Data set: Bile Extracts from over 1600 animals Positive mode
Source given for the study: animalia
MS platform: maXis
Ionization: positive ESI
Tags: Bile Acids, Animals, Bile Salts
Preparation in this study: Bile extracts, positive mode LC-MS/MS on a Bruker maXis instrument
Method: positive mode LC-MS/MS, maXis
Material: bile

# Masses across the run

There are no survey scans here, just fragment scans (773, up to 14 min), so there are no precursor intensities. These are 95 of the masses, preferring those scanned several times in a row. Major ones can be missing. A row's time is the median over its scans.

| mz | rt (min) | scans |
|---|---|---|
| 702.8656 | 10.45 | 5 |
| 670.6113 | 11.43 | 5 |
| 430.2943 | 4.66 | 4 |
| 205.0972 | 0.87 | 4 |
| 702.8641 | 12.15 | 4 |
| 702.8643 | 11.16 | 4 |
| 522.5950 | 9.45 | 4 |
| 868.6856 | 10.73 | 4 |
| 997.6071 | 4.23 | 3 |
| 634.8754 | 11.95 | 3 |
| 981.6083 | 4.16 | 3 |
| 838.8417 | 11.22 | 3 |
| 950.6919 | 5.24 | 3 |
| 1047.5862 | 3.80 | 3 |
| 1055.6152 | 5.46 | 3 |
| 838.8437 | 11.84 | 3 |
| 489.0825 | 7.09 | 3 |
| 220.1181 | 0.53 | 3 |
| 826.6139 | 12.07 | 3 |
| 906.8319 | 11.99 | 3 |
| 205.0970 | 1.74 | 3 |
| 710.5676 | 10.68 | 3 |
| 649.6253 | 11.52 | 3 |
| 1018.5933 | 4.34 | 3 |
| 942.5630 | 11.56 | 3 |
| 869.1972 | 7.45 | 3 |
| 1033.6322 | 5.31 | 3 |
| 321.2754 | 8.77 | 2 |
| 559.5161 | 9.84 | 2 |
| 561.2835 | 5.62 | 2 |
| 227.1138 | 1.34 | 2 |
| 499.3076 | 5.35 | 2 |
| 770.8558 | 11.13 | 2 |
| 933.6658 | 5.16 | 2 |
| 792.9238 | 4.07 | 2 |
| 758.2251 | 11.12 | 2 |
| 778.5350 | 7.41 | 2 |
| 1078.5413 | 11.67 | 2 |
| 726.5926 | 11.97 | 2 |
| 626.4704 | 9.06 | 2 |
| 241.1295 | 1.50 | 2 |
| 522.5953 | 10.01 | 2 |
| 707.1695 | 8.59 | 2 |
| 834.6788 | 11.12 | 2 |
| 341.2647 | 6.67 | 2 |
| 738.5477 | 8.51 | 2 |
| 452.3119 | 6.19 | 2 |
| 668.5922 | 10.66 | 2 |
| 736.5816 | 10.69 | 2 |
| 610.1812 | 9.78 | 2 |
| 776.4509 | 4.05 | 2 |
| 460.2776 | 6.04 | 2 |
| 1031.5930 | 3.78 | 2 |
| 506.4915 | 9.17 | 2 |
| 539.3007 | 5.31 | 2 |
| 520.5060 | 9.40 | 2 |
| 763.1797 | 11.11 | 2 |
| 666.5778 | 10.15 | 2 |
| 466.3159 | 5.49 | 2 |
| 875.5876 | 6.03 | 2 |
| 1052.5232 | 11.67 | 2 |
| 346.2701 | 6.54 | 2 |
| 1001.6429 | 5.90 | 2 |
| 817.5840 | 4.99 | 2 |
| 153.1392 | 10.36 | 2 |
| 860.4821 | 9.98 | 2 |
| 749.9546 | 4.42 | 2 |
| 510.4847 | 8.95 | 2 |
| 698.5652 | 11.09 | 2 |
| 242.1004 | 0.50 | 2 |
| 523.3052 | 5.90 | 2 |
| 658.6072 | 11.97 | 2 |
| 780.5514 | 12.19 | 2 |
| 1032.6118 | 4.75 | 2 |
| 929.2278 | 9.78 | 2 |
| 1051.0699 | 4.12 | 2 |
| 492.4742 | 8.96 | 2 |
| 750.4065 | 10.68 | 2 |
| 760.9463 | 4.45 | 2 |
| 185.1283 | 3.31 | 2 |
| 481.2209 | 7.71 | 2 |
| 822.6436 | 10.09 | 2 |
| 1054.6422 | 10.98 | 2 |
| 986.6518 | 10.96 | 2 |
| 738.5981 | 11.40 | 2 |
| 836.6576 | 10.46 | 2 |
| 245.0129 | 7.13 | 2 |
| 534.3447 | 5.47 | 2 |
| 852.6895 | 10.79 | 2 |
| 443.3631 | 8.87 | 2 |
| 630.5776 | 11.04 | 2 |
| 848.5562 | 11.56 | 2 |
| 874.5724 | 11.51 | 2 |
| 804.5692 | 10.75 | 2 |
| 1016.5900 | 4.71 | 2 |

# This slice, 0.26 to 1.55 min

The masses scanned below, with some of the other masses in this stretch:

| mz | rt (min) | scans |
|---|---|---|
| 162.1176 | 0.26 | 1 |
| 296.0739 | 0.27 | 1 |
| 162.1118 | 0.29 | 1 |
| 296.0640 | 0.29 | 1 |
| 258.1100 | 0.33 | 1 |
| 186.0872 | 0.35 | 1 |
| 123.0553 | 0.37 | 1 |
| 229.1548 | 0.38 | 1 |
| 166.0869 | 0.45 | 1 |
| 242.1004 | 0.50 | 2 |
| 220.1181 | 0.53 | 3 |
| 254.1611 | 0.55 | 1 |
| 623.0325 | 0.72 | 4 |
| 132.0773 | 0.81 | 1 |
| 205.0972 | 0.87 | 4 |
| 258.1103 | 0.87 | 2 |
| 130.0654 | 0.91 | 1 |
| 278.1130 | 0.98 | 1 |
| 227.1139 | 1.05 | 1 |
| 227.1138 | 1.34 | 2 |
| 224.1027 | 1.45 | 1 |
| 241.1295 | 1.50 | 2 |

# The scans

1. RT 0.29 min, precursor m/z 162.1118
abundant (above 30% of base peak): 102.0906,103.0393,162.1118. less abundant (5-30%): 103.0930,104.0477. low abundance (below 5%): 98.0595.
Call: Composition C7H16NO3+; not identified further. Likely class: Organonitrogen compounds.
Fragment ions:
- 162.1118 C7H16NO3+ (precursor)
- 103.0393 C4H7O3+ loss of C3H9N
- 102.0906 C5H12NO+ loss of C2H4O2

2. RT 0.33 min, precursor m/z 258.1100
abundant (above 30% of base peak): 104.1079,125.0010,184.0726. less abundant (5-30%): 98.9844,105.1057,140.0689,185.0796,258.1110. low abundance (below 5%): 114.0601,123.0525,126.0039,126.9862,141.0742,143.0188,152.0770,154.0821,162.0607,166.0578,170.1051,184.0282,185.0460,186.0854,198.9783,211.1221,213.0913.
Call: Composition C8H21NO6P+; not identified further. Likely class: Glycerophospholipids.
Fragment ions:
- 258.1110 C8H21NO6P+ (precursor)
- 184.0726 C5H15NO4P+ loss of C3H6O2
- 140.0689 C7H10NO2+
- 125.0010 C2H6O4P+
- 104.1079 C5H14NO+
- 98.9844 H4O4P+

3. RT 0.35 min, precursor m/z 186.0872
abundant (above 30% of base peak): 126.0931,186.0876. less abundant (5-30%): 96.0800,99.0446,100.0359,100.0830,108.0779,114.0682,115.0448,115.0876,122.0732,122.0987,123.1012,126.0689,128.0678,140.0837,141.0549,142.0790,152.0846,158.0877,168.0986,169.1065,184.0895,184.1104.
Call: Best ion formula, uncertain: C7H12N3O3+. Another ion of the same compound would help confirm this.

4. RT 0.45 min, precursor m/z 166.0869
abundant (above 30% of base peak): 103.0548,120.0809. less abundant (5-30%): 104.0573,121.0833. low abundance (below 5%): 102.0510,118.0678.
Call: [M+H]+ of C9H11NO2: Phenylalanine, NC(Cc1ccccc1)C(=O)O. Likely class: Carboxylic acids and derivatives.
Structure candidates for C9H11NO2 [M+H]+, most likely first:
- Phenylalanine, NC(Cc1ccccc1)C(=O)O: 0.92
- other: 0.08
Fragment ions:
- 120.0809 C8H10N+ phenylalanine immonium
- 103.0548 C8H7+ loss of CH5NO2

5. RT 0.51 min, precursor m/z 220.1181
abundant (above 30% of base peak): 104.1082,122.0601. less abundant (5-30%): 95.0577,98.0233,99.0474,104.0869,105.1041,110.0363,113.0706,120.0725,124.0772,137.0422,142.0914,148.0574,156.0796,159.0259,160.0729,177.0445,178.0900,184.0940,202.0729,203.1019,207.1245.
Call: Tentatively pantothenic acid, CC(C)(CO)C(O)C(=O)NCCC(=O)O (C9H17NO5, [M+H]+). A better scan would help confirm this.
Structure candidates for C9H17NO5 [M+H]+, most likely first:
- pantothenic acid, CC(C)(CO)C(O)C(=O)NCCC(=O)O: 0.54
- other: 0.46
Fragment ions:
- 122.0601 C7H8NO+
- 104.1082 C5H14NO+
- 98.0233 C4H4NO2+

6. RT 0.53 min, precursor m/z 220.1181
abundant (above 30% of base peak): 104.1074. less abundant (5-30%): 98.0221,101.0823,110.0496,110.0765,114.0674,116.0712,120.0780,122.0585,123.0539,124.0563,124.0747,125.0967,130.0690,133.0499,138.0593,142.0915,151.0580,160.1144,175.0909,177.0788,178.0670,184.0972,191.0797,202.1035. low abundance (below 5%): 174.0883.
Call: Tentatively pantothenic acid, CC(C)(CO)C(O)C(=O)NCCC(=O)O (C9H17NO5, [M+H]+).
Structure candidates for C9H17NO5 [M+H]+, most likely first:
- pantothenic acid, CC(C)(CO)C(O)C(=O)NCCC(=O)O: 0.58
- other: 0.42
Fragment ions:
- 184.0972 C9H14NO3+ loss of 2 H2O
- 133.0499 C5H9O4+ loss of C4H9NO
- 125.0967 C8H13O+ loss of CH5NO4
- 124.0747 C7H10NO+
- 122.0585 C7H8NO+
- 116.0712 C5H10NO2+
- 104.1074 C5H14NO+
- 98.0221 C4H4NO2+

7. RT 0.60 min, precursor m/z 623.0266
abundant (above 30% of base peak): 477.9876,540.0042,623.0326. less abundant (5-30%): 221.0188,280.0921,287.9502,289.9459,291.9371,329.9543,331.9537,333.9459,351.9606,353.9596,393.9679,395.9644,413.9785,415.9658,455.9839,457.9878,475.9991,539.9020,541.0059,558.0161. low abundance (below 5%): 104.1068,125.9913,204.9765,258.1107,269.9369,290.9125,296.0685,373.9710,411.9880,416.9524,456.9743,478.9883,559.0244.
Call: Reads as inorganic or metal-containing ion. A better scan would help confirm this.

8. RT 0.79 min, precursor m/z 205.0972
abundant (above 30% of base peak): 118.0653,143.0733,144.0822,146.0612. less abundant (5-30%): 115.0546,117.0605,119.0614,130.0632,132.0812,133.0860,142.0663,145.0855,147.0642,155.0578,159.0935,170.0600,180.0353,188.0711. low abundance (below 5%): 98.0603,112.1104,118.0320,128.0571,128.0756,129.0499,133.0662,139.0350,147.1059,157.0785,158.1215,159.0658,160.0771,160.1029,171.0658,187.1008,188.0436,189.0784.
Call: Tryptophan, C11H12N2O2, [M+H]+, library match (level 2). SMILES NC(Cc1c[nH]c2ccccc12)C(=O)O. (Organoheterocyclic compounds > Indoles and derivatives).
Fragment ions:
- 188.0711 C11H10NO2+ loss of NH3
- 170.0600 C11H8NO+ loss of H2O + NH3
- 146.0612 C9H8NO+ loss of C2H5NO
- 144.0822 C10H10N+ loss of CH3NO2
- 142.0663 C10H8N+ loss of CH5NO2
- 132.0812 C9H10N+ (piece *Cc1c[nH]c2ccccc12)
- 118.0653 C8H8N+ (piece *c1c[nH]c2ccccc12)
- 115.0546 C9H7+ loss of C2H6N2O2

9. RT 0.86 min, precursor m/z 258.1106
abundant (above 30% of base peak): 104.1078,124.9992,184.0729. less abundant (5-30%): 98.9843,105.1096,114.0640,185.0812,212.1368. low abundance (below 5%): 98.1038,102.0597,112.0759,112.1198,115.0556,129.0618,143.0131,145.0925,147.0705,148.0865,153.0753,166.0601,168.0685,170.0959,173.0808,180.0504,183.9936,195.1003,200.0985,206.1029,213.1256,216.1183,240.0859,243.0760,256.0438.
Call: Composition C8H21NO6P+; not identified further. Likely class: Glycerophospholipids.
Fragment ions:
- 184.0729 C5H15NO4P+ loss of C3H6O2
- 124.9992 C2H6O4P+
- 112.0759 C6H10NO+
- 104.1078 C5H14NO+
- 98.9843 H4O4P+

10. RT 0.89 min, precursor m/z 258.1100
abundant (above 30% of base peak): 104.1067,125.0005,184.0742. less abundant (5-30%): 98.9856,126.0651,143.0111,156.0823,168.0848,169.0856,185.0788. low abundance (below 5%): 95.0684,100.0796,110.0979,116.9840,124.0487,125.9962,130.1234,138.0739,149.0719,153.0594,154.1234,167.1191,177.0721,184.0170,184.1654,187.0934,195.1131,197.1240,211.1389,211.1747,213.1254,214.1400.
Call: Composition C8H21NO6P+; not identified further. Likely class: Glycerophospholipids.
Fragment ions:
- 184.0742 C5H15NO4P+ loss of C3H6O2
- 143.0111 C2H8O5P+
- 125.0005 C2H6O4P+
- 104.1067 C5H14NO+
- 98.9856 H4O4P+

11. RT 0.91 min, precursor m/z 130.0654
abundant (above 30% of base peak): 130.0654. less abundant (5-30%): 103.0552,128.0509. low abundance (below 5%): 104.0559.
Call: Composition C9H8N+; not identified further. May be an in-source fragment.
Fragment ions:
- 130.0654 C9H8N+ (precursor)
- 103.0552 C8H7+ loss of HCN

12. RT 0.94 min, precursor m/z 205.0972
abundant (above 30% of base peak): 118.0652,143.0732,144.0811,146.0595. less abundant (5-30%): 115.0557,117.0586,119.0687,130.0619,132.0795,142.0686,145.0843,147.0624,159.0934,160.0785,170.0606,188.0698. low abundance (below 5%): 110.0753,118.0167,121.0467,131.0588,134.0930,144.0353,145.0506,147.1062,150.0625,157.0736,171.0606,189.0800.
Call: [M+H]+, C11H12N2O2, NC(Cc1c[nH]c2ccccc12)C(=O)O, Tryptophan [level 2]. Belongs to Organoheterocyclic compounds / Indoles and derivatives.
Fragment ions:
- 188.0698 C11H10NO2+ loss of NH3
- 170.0606 C11H8NO+ loss of H2O + NH3
- 146.0595 C9H8NO+ loss of C2H5NO
- 144.0811 C10H10N+ loss of CH3NO2
- 132.0795 C9H10N+ (piece *Cc1c[nH]c2ccccc12)
- 118.0652 C8H8N+ (piece *c1c[nH]c2ccccc12)
- 115.0557 C9H7+ loss of C2H6N2O2

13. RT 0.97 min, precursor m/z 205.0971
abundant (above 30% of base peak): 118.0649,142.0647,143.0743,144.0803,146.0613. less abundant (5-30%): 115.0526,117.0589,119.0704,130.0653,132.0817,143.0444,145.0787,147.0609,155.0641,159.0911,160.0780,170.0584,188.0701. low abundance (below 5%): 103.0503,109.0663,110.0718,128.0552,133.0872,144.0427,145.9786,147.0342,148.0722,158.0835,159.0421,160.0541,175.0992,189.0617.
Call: C11H12N2O2, seen as [M+H]+. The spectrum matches Tryptophan, NC(Cc1c[nH]c2ccccc12)C(=O)O (MSI level 2). Class: Organoheterocyclic compounds / Indoles and derivatives.
Fragment ions:
- 188.0701 C11H10NO2+ loss of NH3
- 170.0584 C11H8NO+ loss of H2O + NH3
- 159.0911 C10H11N2+ tryptophan immonium
- 146.0613 C9H8NO+ loss of C2H5NO
- 144.0803 C10H10N+ loss of CH3NO2
- 142.0647 C10H8N+ loss of CH5NO2
- 132.0817 C9H10N+ (piece *Cc1c[nH]c2ccccc12)
- 130.0653 C9H8N+ indolylmethyl (quinolinium)
- 118.0649 C8H8N+ (piece *c1c[nH]c2ccccc12)
- 115.0526 C9H7+ loss of C2H6N2O2

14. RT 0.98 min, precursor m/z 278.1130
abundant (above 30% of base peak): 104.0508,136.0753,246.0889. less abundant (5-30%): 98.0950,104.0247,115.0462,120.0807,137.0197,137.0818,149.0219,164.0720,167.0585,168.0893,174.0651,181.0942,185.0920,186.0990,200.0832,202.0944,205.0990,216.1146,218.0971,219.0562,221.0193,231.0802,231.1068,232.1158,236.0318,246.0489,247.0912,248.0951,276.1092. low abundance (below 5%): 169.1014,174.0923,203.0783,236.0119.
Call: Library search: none. Candidate ion formulas, none certain: C13H16N3O4+ 0.58; C11H21NO5P+ 0.13. Top candidate: [M+H]+ of C13H15N3O4. Assuming C13H16N3O4+: fragment formulas: 246.0889 C12H12N3O3+, 216.1146 C12H14N3O+, 205.0990 C11H13N2O2+, 185.0920 C8H13N2O3+, 174.0923 C11H12NO+, 174.0651 C9H8N3O+, 164.0720 C9H10NO2+, 136.0753 C8H10NO+, 120.0807 C8H10N+, 104.0508 C7H6N+, 98.0950 C6H12N+. Precursor loses CH4O to 246.0889.

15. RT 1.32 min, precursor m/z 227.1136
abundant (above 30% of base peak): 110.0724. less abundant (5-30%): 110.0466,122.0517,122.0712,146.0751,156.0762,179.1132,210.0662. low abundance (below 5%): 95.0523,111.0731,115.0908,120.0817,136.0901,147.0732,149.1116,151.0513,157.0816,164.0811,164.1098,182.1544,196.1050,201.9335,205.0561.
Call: [M+H]+ of C9H14N4O3; probably Carnosine, NCCC(=O)NC(Cc1cnc[nH]1)C(=O)O or a near isomer. Likely class: Peptidomimetics.
Structure candidates for C9H14N4O3 [M+H]+, most likely first:
- Carnosine, NCCC(=O)NC(Cc1cnc[nH]1)C(=O)O: 0.42
- other: 0.58
Fragment ions:
- 156.0762 C6H10N3O2+ loss of C3H5NO
- 151.0513 C7H7N2O2+ loss of C2H8N2O
- 122.0712 C6H8N3+

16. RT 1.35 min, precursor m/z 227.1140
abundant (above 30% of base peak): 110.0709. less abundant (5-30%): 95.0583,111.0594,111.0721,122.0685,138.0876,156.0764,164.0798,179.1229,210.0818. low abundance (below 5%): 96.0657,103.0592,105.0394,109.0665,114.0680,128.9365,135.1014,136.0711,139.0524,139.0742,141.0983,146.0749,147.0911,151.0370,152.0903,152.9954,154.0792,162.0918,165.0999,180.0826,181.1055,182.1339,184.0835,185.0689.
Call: [M+H]+ of C9H14N4O3; probably Carnosine, NCCC(=O)NC(Cc1cnc[nH]1)C(=O)O or a near isomer. Likely class: Peptidomimetics.
Structure candidates for C9H14N4O3 [M+H]+, most likely first:
- Carnosine, NCCC(=O)NC(Cc1cnc[nH]1)C(=O)O: 0.41
- other: 0.59
Fragment ions:
- 156.0764 C6H10N3O2+ loss of C3H5NO
- 138.0876 C3H12N3O3+ loss of C6H3N
- 110.0709 C5H8N3+

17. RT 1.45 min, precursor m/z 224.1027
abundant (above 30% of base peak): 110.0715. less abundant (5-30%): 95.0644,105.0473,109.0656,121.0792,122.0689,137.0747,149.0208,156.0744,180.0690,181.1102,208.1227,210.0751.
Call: Best ion formula, uncertain: C10H14N3O3+. Another ion of the same compound would help confirm this.
Fragment ions:
- 110.0715 C5H8N3+
- 109.0656 C7H9O+

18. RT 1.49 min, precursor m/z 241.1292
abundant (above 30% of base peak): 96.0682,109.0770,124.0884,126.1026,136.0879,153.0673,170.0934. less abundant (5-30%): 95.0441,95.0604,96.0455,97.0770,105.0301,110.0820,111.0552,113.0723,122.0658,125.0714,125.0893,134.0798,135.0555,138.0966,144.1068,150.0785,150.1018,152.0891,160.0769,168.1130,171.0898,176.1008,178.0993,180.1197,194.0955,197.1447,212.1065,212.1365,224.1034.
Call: Likely formula C10H16N4O3 ([M+H]+, ion C10H17N4O3+). Likely class: Peptidomimetics.
Structure candidates for C10H16N4O3 [M+H]+, most likely first:
- Balenine, Cn1cnc(CC(NC(=O)CCN)C(=O)O)c1: 0.06
- Anserine, Cn1cncc1CC(NC(=O)CCN)C(=O)O: 0.06
- 2-(3-aminopropanoylamino)-3-(4H-imidazol-4-yl)butanoic acid, CC(C1C=NC=N1)C(NC(=O)CCN)C(=O)O: 0.05
- other: 0.83
Fragment ions:
- 224.1034 C10H14N3O3+ loss of NH3
- 170.0934 C7H12N3O2+ loss of C3H5NO
- 168.1130 C8H14N3O+ loss of C2H3NO2
- 153.0673 C7H9N2O2+ loss of C3H8N2O
- 150.1018 C8H12N3+ loss of C2H5NO3
- 136.0879 C7H10N3+
- 135.0555 C7H7N2O+
- 126.1026 C6H12N3+
- 125.0714 C6H9N2O+
- 113.0723 C5H9N2O+
- 111.0552 C5H7N2O+
- 109.0770 C6H9N2+
- 105.0301 C2H5N2O3+
- 97.0770 C5H9N2+
- 96.0455 C5H6NO+
- 95.0604 C5H7N2+

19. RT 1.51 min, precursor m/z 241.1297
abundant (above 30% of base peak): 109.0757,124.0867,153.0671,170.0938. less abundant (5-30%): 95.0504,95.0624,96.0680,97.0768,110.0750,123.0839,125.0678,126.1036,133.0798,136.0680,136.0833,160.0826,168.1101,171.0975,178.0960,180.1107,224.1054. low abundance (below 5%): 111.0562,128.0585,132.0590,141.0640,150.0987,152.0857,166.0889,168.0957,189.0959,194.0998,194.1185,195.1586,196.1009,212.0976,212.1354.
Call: Level 3: C10H16N4O3 | [M+H]+ | Anserine or isomer | Cn1cncc1CC(NC(=O)CCN)C(=O)O. Belongs to Organic acids and derivatives / Peptidomimetics.
Fragment ions:
- 153.0671 C7H9N2O2+ loss of C3H8N2O
- 124.0867 C6H10N3+
- 111.0562 C5H7N2O+
- 109.0757 C6H9N2+
- 97.0768 C5H9N2+

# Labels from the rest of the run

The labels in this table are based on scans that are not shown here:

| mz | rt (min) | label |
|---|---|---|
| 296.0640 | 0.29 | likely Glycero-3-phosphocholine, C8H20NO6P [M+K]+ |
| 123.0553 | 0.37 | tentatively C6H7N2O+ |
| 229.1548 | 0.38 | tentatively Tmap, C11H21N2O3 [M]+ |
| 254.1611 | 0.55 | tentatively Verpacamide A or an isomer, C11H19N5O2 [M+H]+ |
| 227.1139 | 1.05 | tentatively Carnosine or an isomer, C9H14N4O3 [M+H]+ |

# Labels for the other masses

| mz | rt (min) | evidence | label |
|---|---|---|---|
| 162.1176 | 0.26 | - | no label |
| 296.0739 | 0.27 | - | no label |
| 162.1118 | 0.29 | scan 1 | C7H16NO3+ |
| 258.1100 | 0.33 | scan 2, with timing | probably [M+H]+ of the molecule that gives 296.0640 (likely Glycero-3-phosphocholine) |
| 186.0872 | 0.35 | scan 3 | tentatively C7H12N3O3+ |
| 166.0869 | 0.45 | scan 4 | Phenylalanine, C9H11NO2 [M+H]+ |
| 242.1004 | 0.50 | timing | probably [M+Na]+ of the molecule that gives 220.1181 (tentatively pantothenic acid) |
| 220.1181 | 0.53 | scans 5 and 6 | tentatively pantothenic acid, C9H17NO5 [M+H]+ |
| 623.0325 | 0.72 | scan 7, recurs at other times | probably an inorganic or metal-containing ion (perhaps background, or a peak's tail) |
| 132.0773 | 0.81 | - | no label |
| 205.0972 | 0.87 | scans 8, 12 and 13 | putatively Tryptophan, C11H12N2O2 [M+H]+ |
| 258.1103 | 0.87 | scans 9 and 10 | C8H21NO6P+ |
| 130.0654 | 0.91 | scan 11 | C9H8N+ |
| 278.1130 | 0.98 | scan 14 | no label |
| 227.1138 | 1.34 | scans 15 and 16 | likely Carnosine or an isomer, C9H14N4O3 [M+H]+ |
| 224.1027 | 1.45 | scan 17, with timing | probably [M+H-NH3]+ of the molecule that gives 241.1295 (tentatively Anserine or an isomer) |
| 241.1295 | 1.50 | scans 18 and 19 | tentatively Anserine or an isomer, C10H16N4O3 [M+H]+ |

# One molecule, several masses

- At 0.29 min, 2 masses probably come from one molecule, likely Glycero-3-phosphocholine (C8H20NO6P): 296.0640 [M+K]+ and 258.1100 [M+H]+.
- At 0.53 min, 2 masses probably come from one molecule, tentatively pantothenic acid (C9H17NO5): 220.1181 [M+H]+ and 242.1004 [M+Na]+.
- At 1.50 min, 2 masses probably come from one molecule, tentatively Anserine or an isomer (C10H16N4O3): 241.1295 [M+H]+ and 224.1027 [M+H-NH3]+.